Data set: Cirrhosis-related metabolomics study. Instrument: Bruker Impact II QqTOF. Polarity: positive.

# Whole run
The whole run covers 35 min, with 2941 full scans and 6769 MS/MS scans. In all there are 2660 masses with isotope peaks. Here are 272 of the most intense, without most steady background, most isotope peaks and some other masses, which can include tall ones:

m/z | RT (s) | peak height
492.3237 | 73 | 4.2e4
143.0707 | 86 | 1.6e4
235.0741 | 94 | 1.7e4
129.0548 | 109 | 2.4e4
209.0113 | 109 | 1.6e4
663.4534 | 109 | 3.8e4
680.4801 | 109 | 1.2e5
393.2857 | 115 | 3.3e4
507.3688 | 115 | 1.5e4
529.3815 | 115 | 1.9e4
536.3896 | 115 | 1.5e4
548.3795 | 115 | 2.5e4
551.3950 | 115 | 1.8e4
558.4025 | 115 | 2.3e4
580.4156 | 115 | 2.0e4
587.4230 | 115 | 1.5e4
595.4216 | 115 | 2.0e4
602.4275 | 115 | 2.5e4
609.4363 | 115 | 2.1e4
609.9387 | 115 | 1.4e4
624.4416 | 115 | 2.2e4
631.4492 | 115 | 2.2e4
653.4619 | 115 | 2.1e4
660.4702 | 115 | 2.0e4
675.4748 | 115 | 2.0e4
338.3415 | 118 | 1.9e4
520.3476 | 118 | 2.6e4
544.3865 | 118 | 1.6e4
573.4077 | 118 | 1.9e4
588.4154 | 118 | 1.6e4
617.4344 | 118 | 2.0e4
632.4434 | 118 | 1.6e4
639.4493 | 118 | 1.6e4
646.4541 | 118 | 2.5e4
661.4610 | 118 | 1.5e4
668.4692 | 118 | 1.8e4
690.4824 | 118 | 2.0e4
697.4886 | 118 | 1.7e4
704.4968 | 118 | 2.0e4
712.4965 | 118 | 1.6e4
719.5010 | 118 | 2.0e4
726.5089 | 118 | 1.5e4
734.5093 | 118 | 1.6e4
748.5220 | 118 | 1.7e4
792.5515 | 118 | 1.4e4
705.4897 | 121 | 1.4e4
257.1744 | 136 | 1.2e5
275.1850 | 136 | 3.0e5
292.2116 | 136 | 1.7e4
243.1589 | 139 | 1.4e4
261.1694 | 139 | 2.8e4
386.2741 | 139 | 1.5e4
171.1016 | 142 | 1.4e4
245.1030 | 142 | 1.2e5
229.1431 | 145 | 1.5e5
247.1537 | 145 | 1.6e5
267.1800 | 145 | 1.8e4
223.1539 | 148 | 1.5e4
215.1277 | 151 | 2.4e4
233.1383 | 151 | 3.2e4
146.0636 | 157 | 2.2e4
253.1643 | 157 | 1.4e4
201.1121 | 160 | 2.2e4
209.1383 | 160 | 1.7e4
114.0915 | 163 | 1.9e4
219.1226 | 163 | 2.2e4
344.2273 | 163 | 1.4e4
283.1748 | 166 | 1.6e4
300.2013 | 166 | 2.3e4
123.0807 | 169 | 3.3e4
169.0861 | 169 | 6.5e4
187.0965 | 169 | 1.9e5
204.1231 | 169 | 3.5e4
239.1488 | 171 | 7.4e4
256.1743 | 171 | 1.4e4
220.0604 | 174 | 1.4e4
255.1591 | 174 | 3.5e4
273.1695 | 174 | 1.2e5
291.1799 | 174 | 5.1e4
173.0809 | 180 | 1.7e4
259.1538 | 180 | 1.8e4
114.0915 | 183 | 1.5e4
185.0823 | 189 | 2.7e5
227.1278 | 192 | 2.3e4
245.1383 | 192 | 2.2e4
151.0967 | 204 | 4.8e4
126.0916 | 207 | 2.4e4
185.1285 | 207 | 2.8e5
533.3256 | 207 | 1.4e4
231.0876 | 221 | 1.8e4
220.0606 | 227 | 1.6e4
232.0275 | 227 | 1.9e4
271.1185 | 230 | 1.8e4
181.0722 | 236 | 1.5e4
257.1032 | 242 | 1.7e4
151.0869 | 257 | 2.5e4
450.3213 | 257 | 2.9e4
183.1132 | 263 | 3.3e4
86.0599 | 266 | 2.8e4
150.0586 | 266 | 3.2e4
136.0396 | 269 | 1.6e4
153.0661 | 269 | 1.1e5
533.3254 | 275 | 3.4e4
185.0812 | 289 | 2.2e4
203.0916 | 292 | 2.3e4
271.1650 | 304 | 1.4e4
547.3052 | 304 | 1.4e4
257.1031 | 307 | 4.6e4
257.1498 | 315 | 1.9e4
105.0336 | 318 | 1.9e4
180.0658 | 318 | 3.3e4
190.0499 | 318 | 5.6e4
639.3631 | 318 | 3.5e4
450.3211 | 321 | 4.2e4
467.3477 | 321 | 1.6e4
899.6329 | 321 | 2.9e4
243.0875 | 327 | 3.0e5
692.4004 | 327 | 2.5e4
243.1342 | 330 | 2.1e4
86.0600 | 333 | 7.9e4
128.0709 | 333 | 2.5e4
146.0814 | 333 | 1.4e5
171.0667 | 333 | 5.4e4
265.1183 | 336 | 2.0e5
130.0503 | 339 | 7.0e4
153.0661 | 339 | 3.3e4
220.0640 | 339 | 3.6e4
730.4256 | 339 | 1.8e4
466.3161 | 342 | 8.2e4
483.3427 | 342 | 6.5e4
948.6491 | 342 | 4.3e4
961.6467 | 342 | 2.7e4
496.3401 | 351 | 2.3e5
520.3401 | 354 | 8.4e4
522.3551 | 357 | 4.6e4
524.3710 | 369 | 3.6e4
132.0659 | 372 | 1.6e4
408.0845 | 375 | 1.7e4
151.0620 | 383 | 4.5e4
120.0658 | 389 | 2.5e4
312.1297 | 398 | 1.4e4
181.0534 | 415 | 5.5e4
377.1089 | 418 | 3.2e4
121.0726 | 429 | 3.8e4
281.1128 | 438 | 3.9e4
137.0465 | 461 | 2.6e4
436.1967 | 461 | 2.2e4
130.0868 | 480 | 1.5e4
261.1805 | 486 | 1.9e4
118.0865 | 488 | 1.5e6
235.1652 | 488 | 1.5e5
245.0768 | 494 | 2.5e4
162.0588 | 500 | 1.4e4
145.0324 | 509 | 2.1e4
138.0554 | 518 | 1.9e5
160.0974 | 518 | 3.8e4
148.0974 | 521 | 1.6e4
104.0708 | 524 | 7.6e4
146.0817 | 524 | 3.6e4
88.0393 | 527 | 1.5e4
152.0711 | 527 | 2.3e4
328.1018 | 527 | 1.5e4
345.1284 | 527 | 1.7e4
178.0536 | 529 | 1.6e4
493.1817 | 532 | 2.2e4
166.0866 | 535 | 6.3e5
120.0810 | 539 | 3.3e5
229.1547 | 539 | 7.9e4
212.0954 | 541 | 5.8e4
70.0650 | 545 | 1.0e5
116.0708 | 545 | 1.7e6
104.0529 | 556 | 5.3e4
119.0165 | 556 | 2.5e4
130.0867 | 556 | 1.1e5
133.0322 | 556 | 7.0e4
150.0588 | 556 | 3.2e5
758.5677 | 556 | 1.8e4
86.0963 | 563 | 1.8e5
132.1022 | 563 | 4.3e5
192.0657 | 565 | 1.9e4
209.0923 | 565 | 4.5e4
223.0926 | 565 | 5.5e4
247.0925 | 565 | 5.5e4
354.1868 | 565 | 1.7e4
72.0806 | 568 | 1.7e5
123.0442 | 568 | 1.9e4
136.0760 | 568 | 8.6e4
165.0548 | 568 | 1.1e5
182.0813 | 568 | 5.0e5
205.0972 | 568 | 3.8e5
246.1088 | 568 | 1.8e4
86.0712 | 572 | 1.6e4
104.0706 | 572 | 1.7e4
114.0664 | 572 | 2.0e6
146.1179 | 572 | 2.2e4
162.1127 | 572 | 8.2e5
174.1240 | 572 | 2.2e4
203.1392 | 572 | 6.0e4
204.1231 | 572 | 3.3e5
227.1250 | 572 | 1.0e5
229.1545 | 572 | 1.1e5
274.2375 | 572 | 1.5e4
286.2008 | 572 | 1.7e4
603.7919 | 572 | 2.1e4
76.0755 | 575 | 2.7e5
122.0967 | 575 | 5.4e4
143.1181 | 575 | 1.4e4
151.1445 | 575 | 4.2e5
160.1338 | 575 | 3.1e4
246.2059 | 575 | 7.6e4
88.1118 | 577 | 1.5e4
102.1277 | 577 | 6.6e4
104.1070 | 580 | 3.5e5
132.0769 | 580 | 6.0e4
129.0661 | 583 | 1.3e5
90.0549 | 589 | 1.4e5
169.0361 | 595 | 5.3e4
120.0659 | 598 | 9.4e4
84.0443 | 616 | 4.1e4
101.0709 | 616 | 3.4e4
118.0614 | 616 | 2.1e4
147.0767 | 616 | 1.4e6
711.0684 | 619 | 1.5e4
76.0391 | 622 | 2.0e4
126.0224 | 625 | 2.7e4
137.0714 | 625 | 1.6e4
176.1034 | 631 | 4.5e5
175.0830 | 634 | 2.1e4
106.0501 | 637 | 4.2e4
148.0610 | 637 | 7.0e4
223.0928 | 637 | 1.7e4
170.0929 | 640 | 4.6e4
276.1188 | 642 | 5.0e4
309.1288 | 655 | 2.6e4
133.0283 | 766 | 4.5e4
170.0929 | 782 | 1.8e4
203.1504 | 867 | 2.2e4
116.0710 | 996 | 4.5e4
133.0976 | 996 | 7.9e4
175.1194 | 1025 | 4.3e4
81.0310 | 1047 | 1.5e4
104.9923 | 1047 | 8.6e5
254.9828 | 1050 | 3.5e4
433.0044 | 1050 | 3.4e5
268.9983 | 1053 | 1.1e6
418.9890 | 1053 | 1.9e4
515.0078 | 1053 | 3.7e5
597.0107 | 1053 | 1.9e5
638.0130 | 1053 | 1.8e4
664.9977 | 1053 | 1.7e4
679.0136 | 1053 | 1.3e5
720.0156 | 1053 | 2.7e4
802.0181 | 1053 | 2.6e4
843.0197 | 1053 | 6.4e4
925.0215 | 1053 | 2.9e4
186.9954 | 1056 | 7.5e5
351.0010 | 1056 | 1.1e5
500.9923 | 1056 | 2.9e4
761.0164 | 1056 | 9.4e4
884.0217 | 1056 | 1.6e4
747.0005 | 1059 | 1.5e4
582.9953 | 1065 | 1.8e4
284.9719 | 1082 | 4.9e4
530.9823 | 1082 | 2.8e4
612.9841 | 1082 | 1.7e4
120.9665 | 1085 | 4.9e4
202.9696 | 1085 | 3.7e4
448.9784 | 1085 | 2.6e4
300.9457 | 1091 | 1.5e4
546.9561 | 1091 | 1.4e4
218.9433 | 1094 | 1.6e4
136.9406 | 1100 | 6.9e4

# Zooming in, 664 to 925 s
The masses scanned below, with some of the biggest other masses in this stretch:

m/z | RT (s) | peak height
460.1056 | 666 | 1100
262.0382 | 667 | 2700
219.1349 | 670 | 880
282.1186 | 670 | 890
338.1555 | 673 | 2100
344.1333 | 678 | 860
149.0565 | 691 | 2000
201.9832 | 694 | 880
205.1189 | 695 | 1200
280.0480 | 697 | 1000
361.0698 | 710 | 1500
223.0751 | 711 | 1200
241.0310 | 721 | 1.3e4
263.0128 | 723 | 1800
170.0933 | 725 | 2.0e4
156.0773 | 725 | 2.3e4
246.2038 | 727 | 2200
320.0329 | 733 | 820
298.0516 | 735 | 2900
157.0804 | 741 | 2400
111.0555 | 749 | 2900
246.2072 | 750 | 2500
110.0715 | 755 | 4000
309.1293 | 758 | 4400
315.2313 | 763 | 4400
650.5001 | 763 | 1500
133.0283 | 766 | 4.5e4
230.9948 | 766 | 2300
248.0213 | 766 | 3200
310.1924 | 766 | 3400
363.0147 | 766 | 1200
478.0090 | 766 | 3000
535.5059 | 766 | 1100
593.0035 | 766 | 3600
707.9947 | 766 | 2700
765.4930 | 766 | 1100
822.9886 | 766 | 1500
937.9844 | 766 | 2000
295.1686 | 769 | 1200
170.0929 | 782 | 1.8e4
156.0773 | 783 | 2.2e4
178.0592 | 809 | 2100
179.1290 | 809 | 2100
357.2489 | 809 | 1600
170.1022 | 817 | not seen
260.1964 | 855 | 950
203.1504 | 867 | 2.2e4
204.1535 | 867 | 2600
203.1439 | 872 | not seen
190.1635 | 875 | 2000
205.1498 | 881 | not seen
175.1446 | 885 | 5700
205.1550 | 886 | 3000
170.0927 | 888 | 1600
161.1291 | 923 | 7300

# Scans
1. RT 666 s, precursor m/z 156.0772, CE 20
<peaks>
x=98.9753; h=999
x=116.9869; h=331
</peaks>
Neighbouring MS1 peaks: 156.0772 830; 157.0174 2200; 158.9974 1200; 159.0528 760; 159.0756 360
Ion formula C6H10N3O2+; adduct and structure open. This scan alone may not settle the call. Some main peaks are unassigned, so the spectrum may be mixed.

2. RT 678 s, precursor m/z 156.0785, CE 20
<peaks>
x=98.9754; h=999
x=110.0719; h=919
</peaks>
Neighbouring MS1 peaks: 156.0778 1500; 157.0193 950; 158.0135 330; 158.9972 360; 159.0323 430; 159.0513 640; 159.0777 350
Ion formula C6H10N3O2+; adduct and structure open. This scan alone may not settle the call. Some main peaks are unassigned, so the spectrum may be mixed.

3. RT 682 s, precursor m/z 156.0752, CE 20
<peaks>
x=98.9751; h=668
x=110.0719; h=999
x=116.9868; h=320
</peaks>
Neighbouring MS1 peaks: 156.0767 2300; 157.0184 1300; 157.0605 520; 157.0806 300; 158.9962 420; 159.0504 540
Likely histidine, NC(Cc1c[nH]cn1)C(=O)O (C6H9N3O2, [M+H]+). Estimated probability 0.74.
Peak formulas, by exact mass: m/z 110.0719 C5H8N3+ histidine immonium
Ranked candidates for C6H9N3O2 [M+H]+: histidine, NC(Cc1c[nH]cn1)C(=O)O (0.74); other (0.26)

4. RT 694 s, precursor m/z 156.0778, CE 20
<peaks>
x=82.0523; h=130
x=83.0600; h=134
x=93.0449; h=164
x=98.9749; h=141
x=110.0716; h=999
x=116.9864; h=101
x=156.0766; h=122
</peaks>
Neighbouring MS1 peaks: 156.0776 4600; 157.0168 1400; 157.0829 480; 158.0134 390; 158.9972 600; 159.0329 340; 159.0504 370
C6H9N3O2, seen as [M+H]+; assigned to histidine, NC(Cc1c[nH]cn1)C(=O)O. Estimated probability 0.91. Class: Carboxylic acids and derivatives.
Peak formulas, by exact mass: m/z 156.0766 C6H10N3O2+ precursor; m/z 110.0716 C5H8N3+ histidine immonium; m/z 93.0449 C5H5N2+; m/z 83.0600 C4H7N2+ from *Cc1c[nH]cn1
Ranked candidates for C6H9N3O2 [M+H]+: histidine, NC(Cc1c[nH]cn1)C(=O)O (0.91); other (0.09)

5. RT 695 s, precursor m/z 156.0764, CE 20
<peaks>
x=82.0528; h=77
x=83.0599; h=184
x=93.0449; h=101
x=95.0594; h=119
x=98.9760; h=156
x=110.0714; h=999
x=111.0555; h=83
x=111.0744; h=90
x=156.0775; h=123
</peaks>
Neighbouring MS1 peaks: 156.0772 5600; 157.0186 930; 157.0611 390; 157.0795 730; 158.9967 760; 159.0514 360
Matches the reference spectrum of histidine. Formula C6H9N3O2, ion [M+H]+, structure O=C(O)C(N)Cc1cnc[nH]1. Isomers are not excluded. (Organic acids and derivatives > Carboxylic acids and derivatives).
Peak formulas, by exact mass: m/z 156.0775 C6H10N3O2+ precursor; m/z 110.0714 C5H8N3+ histidine immonium; m/z 95.0594 C5H7N2+; m/z 93.0449 C5H5N2+; m/z 83.0599 C4H7N2+ from *Cc1cnc[nH]1

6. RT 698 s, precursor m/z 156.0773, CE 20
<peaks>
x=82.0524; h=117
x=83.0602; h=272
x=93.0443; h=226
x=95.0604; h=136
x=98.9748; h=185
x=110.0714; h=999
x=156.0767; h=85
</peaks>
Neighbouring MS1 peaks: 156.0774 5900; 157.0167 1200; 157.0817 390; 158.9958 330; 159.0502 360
Putatively histidine (C6H9N3O2, [M+H]+): c1ncc(CC(N)C(=O)O)[nH]1. Belongs to Organic acids and derivatives > Carboxylic acids and derivatives.
Peak formulas, by exact mass: m/z 156.0767 C6H10N3O2+ precursor; m/z 110.0714 C5H8N3+ histidine immonium; m/z 95.0604 C5H7N2+; m/z 93.0443 C5H5N2+; m/z 83.0602 C4H7N2+ from *Cc1cnc[nH]1

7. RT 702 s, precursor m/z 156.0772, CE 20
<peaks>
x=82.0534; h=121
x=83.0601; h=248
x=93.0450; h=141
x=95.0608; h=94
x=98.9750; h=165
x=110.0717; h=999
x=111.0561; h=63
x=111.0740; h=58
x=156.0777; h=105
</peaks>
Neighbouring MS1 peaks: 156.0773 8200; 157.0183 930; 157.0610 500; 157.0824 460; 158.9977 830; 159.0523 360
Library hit: histidine; C6H9N3O2; [M+H]+; NC(Cc1cnc[nH]1)C(=O)O. No standard was run, so an isomer is possible.
Peak formulas, by exact mass: m/z 156.0777 C6H10N3O2+ precursor; m/z 110.0717 C5H8N3+ histidine immonium; m/z 95.0608 C5H7N2+; m/z 93.0450 C5H5N2+; m/z 83.0601 C4H7N2+ from *Cc1cnc[nH]1

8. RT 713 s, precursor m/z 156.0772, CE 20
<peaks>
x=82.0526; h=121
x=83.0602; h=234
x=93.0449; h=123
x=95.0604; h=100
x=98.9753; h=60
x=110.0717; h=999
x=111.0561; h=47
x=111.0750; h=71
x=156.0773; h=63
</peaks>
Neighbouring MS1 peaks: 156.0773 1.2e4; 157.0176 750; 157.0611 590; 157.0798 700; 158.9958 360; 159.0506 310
C6H9N3O2, seen as [M+H]+. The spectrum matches histidine, NC(Cc1cnc[nH]1)C(=O)O (MSI level 2). Isomers are not excluded. Belongs to Carboxylic acids and derivatives.
Peak formulas, by exact mass: m/z 156.0773 C6H10N3O2+ precursor; m/z 110.0717 C5H8N3+ histidine immonium; m/z 95.0604 C5H7N2+; m/z 93.0449 C5H5N2+; m/z 83.0602 C4H7N2+ from *Cc1cnc[nH]1

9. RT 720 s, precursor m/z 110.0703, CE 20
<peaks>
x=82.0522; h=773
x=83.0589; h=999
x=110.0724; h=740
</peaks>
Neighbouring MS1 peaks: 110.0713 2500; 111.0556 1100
C5H8N3+; most likely C5H7N3 as [M+H]+. No structure assigned. This scan alone may not settle the call. Estimated probability 0.91.
Peak formulas, by exact mass: m/z 110.0724 C5H8N3+ precursor; m/z 83.0589 C4H7N2+

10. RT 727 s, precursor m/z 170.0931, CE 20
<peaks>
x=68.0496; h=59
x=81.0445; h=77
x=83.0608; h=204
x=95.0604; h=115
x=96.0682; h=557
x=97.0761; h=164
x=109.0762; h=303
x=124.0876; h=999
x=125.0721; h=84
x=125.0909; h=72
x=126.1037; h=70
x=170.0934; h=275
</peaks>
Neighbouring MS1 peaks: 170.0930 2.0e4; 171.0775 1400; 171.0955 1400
Tentatively 3-methylhistidine, Cn1cncc1CC(N)C(=O)O (C7H11N3O2, [M+H]+). Estimated probability 0.59. Class: Carboxylic acids and derivatives.
Peak formulas, by exact mass: m/z 170.0934 C7H12N3O2+ precursor; m/z 126.1037 C6H12N3+; m/z 125.0721 C6H9N2O+; m/z 124.0876 C6H10N3+; m/z 109.0762 C6H9N2+; m/z 97.0761 C5H9N2+; m/z 95.0604 C5H7N2+; m/z 83.0608 C4H7N2+; m/z 81.0445 C4H5N2+; m/z 68.0496 C4H6N+
Ranked candidates for C7H11N3O2 [M+H]+: 3-methylhistidine, Cn1cncc1CC(N)C(=O)O (0.59); 1-Methyl-L-histidine, Cn1cnc(CC(N)C(=O)O)c1 (0.19); other (0.22)

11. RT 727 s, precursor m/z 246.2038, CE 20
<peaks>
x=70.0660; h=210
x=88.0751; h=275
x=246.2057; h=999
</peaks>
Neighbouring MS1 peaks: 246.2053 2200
Ion formula C13H28NO3+; adduct and structure open. This scan alone may not settle the call. Estimated probability 0.96.
Peak formulas, by exact mass: m/z 246.2057 C13H28NO3+ precursor; m/z 88.0751 C4H10NO+; m/z 70.0660 C4H8N+

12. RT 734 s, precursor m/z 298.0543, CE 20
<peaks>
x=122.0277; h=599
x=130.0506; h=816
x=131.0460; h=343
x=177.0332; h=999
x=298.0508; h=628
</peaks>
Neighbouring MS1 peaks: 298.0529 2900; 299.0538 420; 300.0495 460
[M+H]+ of C8H15N3O5S2; probably Cystinylglycine, NC(CSSCC(N)C(=O)NCC(=O)O)C(=O)O or a near isomer. Estimated probability 0.81. Class: Carboxylic acids and derivatives.
Peak formulas, by exact mass: m/z 298.0508 C8H16N3O5S2+ precursor; m/z 177.0332 C5H9N2O3S+; m/z 131.0460 C4H7N2O3+; m/z 130.0506 C5H8NO3+; m/z 122.0277 C3H8NO2S+

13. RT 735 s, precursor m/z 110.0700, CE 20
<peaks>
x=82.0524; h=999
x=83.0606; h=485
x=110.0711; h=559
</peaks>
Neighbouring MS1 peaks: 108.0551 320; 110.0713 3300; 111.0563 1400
C5H8N3+; most likely C5H7N3 as [M+H]+. No structure assigned. This scan alone may not settle the call. Estimated probability 0.91.
Peak formulas, by exact mass: m/z 110.0711 C5H8N3+ precursor; m/z 83.0606 C4H7N2+

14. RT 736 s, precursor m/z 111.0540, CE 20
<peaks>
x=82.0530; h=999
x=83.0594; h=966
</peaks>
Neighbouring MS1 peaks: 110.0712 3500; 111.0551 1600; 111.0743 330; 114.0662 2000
Likely Imidazole-4-acetaldehyde, O=CCc1c[nH]cn1 (C5H6N2O, [M+H]+). Estimated probability 0.82.
Peak formulas, by exact mass: m/z 83.0594 C4H7N2+
Ranked candidates for C5H6N2O [M+H]+: Imidazole-4-acetaldehyde, O=CCc1c[nH]cn1 (0.82); other (0.18)

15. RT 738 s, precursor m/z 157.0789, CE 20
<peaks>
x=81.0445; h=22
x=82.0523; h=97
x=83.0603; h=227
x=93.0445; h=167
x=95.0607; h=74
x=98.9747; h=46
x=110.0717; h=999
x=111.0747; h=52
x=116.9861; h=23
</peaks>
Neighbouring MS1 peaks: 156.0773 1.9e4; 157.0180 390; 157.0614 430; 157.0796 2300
Likely histidine, NC(Cc1c[nH]cn1)C(=O)O (C6H9N3O2, [M+H]+). The selected precursor is its M+1 isotope peak. Estimated probability 0.74.

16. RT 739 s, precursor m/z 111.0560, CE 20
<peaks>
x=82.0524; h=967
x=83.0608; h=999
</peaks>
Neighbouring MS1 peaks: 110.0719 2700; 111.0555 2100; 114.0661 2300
Likely Imidazole-4-acetaldehyde, O=CCc1c[nH]cn1 (C5H6N2O, [M+H]+). Estimated probability 0.74. Class: Azoles.
Peak formulas, by exact mass: m/z 83.0608 C4H7N2+
Ranked candidates for C5H6N2O [M+H]+: Imidazole-4-acetaldehyde, O=CCc1c[nH]cn1 (0.74); other (0.26)

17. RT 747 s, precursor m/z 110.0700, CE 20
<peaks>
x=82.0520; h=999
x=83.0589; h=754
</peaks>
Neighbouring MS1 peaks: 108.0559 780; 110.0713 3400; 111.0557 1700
C5H8N3+; most likely C5H7N3 as [M+H]+. No structure assigned. This scan alone may not settle the call. Estimated probability 0.92.
Peak formulas, by exact mass: m/z 83.0589 C4H7N2+

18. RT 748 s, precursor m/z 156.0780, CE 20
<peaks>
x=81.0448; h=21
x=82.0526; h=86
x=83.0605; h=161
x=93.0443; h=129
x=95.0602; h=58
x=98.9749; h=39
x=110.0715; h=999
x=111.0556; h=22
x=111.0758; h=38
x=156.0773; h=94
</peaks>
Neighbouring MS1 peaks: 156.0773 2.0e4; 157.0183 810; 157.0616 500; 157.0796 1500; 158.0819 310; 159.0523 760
[M+H]+ of histidine (C6H9N3O2); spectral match. NC(Cc1cnc[nH]1)C(=O)O. Belongs to Carboxylic acids and derivatives.
Peak formulas, by exact mass: m/z 156.0773 C6H10N3O2+ precursor; m/z 111.0556 C5H7N2O+; m/z 110.0715 C5H8N3+ histidine immonium; m/z 95.0602 C5H7N2+; m/z 93.0443 C5H5N2+; m/z 83.0605 C4H7N2+ from *Cc1cnc[nH]1; m/z 81.0448 C4H5N2+ from *Cc1cnc[nH]1

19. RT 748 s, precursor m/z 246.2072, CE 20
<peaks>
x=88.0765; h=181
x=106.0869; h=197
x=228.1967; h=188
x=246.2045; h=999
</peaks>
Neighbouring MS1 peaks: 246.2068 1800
C13H28NO3+; most likely C13H27NO3 as [M+H]+. No structure assigned. Estimated probability 0.75.
Peak formulas, by exact mass: m/z 246.2045 C13H28NO3+ precursor; m/z 228.1967 C13H26NO2+; m/z 106.0869 C4H12NO2+; m/z 88.0765 C4H10NO+

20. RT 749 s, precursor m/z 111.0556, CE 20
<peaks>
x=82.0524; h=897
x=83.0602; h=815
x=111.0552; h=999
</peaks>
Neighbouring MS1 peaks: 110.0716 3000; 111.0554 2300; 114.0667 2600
Likely Imidazole-4-acetaldehyde, O=CCc1c[nH]cn1 (C5H6N2O, [M+H]+). Estimated probability 0.74. Class: Azoles.
Peak formulas, by exact mass: m/z 111.0552 C5H7N2O+ precursor; m/z 83.0602 C4H7N2+
Ranked candidates for C5H6N2O [M+H]+: Imidazole-4-acetaldehyde, O=CCc1c[nH]cn1 (0.74); other (0.26)

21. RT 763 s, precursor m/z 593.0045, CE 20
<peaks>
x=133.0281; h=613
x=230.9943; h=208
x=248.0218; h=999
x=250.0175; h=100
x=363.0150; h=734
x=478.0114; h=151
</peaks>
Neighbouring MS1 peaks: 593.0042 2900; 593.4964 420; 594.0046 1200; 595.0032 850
Formula candidates: C16H18O22P+, score 0.22. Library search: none.

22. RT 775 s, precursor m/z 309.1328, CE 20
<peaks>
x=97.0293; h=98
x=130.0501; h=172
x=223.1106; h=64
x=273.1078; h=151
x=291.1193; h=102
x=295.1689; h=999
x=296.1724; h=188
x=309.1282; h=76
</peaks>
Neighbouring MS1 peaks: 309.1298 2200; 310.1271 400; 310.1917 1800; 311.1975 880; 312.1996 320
Ion formula C11H21N2O8+; adduct and structure open. This scan alone may not settle the call. Some main peaks are unassigned, so the spectrum may be mixed.

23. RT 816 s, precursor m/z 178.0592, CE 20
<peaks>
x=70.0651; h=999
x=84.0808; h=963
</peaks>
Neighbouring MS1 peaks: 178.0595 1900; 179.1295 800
Likely histidine, NC(Cc1c[nH]cn1)C(=O)O (C6H9N3O2, [M+Na]+). Estimated probability 0.85. Class: Carboxylic acids and derivatives. Another ion of the same compound would help confirm this.
Peak formulas, by exact mass: m/z 70.0651 C4H8N+

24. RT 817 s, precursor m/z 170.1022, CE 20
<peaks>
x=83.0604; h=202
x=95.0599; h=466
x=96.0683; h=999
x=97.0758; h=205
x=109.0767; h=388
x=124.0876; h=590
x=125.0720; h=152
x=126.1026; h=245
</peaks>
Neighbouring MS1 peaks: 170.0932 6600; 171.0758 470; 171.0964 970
No confident formula. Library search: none.

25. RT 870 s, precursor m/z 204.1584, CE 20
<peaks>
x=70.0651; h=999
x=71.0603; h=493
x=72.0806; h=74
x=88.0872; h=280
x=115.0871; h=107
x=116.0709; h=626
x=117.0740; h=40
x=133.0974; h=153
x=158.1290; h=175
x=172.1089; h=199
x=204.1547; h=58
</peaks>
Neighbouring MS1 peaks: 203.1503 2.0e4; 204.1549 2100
Fragments with one fitting formula: 116.0709 C5H10NO2+, 72.0806 C4H10N+, 70.0651 C4H8N+. Commonly read as 70.0651 (proline immonium), though other structures fit. No confident formula. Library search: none.

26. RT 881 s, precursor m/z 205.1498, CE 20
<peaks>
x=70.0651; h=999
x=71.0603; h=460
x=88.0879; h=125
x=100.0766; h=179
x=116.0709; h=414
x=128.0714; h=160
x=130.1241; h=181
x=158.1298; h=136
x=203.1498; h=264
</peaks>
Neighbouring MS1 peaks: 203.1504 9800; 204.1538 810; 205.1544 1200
Fragments with one fitting formula: 88.0879 C3H10N3+, 71.0603 C3H7N2+, 70.0651 C4H8N+. Commonly read as 70.0651 (proline immonium), though other structures fit. No confident formula. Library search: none.

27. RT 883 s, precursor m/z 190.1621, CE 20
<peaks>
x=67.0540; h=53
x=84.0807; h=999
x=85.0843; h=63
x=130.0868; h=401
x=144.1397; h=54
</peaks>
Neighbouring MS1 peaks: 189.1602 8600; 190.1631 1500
Ion formula C9H21N2O2+; adduct and structure open. The selected precursor is its M+1 isotope peak. Estimated probability 0.95.

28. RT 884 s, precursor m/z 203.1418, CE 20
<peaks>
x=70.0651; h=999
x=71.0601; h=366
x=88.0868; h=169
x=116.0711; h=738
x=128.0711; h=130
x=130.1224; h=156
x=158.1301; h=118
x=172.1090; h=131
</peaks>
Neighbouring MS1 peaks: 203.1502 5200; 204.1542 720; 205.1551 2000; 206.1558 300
Fragments with one fitting formula: 116.0711 C5H10NO2+. No confident formula. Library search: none.

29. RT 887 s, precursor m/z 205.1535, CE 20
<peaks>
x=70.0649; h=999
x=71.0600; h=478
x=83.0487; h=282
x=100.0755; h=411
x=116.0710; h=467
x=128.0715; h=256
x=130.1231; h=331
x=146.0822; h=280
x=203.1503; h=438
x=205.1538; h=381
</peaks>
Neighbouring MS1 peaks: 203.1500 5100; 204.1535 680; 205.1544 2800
Best ion formula, uncertain: C9H21N2O3+. This scan alone may not settle the call. Estimated probability 0.67.
Peak formulas, by exact mass: m/z 146.0822 C6H12NO3+; m/z 130.1231 C7H16NO+; m/z 128.0715 C6H10NO2+; m/z 116.0710 C5H10NO2+; m/z 100.0755 C5H10NO+; m/z 83.0487 C5H7O+; m/z 71.0600 C3H7N2+; m/z 70.0649 C4H8N+

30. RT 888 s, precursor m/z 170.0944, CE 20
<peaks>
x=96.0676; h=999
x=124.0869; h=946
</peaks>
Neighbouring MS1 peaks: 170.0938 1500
C7H12N3O2+; most likely C7H11N3O2 as [M+H]+. No structure assigned. Estimated probability 0.98. Class: Carboxylic acids and derivatives.
Peak formulas, by exact mass: m/z 124.0869 C6H10N3+
Ranked candidates for C7H11N3O2 [M+H]+: 1-Methyl-L-histidine, Cn1cnc(CC(N)C(=O)O)c1 (0.24); 3-methylhistidine, Cn1cncc1CC(N)C(=O)O (0.20); other (0.56)

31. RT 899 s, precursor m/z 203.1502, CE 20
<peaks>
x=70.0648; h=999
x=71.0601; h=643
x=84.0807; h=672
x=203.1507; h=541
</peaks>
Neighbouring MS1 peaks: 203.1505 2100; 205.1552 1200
C8H19N4O2+; most likely C8H18N4O2 as [M+H]+. No structure assigned. Estimated probability 0.77.
Peak formulas, by exact mass: m/z 203.1507 C8H19N4O2+ precursor; m/z 84.0807 C5H10N+; m/z 71.0601 C3H7N2+; m/z 70.0648 C4H8N+
Ranked candidates for C8H18N4O2 [M+H]+: N,N-dimethylarginine, [H]N=C(NCCCC(N)C(=O)O)N(C)C (0.32); Symmetric dimethylarginine, CN=C(NC)NCCCC(N)C(=O)O (0.05); other (0.63)

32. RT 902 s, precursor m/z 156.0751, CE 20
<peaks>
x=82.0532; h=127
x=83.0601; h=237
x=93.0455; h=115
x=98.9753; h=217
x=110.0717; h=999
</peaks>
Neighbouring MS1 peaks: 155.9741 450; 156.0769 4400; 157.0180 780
Tentatively histidine, NC(Cc1c[nH]cn1)C(=O)O (C6H9N3O2, [M+H]+). Estimated probability 0.69.
Peak formulas, by exact mass: m/z 110.0717 C5H8N3+; m/z 93.0455 C5H5N2+; m/z 83.0601 C4H7N2+
Ranked candidates for C6H9N3O2 [M+H]+: histidine, NC(Cc1c[nH]cn1)C(=O)O (0.69); other (0.31)

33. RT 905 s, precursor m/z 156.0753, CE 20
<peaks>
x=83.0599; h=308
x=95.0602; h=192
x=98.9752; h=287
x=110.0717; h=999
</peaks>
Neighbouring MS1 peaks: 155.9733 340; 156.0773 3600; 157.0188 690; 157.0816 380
Tentatively histidine, NC(Cc1c[nH]cn1)C(=O)O (C6H9N3O2, [M+H]+). Estimated probability 0.69. Class: Carboxylic acids and derivatives.
Peak formulas, by exact mass: m/z 110.0717 C5H8N3+; m/z 95.0602 C5H7N2+; m/z 83.0599 C4H7N2+
Ranked candidates for C6H9N3O2 [M+H]+: histidine, NC(Cc1c[nH]cn1)C(=O)O (0.69); other (0.31)

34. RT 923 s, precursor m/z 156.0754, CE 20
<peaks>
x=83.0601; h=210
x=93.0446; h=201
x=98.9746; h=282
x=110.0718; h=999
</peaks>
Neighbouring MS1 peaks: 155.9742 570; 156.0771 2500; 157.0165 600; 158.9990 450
Tentatively histidine, NC(Cc1c[nH]cn1)C(=O)O (C6H9N3O2, [M+H]+). Estimated probability 0.69.
Peak formulas, by exact mass: m/z 110.0718 C5H8N3+; m/z 93.0446 C5H5N2+; m/z 83.0601 C4H7N2+
Ranked candidates for C6H9N3O2 [M+H]+: histidine, NC(Cc1c[nH]cn1)C(=O)O (0.69); other (0.31)

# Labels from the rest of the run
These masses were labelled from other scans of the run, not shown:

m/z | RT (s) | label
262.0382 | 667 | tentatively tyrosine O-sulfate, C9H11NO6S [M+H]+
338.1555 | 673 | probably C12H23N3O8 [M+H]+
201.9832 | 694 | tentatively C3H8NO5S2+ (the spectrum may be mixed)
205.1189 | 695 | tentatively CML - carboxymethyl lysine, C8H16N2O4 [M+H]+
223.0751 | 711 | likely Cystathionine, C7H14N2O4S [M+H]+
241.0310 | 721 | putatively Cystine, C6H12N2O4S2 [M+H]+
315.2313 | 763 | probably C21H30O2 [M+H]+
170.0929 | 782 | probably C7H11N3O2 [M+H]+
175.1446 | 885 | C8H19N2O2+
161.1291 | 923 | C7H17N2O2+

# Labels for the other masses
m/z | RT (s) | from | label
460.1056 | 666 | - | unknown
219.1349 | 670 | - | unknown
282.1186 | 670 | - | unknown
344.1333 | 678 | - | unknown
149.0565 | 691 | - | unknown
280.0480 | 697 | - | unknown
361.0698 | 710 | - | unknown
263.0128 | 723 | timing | probably [M+Na]+ of the molecule that gives 241.0310 (putatively Cystine)
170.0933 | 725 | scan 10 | tentatively 3-methylhistidine, C7H11N3O2 [M+H]+
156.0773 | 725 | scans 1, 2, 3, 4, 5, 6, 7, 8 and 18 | likely histidine, C6H9N3O2 [M+H]+
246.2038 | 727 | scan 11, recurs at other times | probably C13H28NO3+ (perhaps background, or a peak's tail)
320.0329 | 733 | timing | probably [M+Na]+ of the molecule that gives 298.0516 (likely Cystinylglycine or an isomer)
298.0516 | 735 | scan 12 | likely Cystinylglycine or an isomer, C8H15N3O5S2 [M+H]+
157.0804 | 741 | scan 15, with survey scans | probably an isotope peak of 156.0773
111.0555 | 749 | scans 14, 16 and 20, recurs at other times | likely Imidazole-4-acetaldehyde, C5H6N2O [M+H]+ (perhaps background, or a peak's tail)
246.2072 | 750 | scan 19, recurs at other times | probably C13H27NO3 [M+H]+ (perhaps background, or a peak's tail)
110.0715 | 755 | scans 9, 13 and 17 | probably C5H7N3 [M+H]+
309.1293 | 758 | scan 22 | probably C11H21N2O8+ (the spectrum may be mixed)
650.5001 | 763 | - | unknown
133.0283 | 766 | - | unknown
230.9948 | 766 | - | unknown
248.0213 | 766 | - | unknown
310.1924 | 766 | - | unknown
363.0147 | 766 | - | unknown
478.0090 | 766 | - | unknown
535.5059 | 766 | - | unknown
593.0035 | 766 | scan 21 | unknown
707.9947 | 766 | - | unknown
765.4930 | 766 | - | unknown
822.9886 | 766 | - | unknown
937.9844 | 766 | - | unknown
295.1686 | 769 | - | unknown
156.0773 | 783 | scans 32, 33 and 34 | tentatively histidine, C6H9N3O2 [M+H]+
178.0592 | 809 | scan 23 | likely histidine, C6H9N3O2 [M+Na]+
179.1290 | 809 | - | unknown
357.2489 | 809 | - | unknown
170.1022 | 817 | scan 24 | unknown
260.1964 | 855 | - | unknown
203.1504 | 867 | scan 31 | probably C8H18N4O2 [M+H]+
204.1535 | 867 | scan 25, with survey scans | probably an isotope peak of 203.1504
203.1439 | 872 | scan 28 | unknown
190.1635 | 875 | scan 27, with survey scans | probably an isotope peak of 189.1602
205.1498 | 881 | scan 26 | unknown
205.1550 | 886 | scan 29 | tentatively C9H21N2O3+
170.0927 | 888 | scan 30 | probably C7H11N3O2 [M+H]+

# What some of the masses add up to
- At 721 s, 2 masses probably come from one molecule, putatively Cystine (C6H12N2O4S2): 241.0310 [M+H]+ and 263.0128 [M+Na]+.
- At 735 s, 2 masses probably come from one molecule, likely Cystinylglycine or an isomer (C8H15N3O5S2): 298.0516 [M+H]+ and 320.0329 [M+Na]+.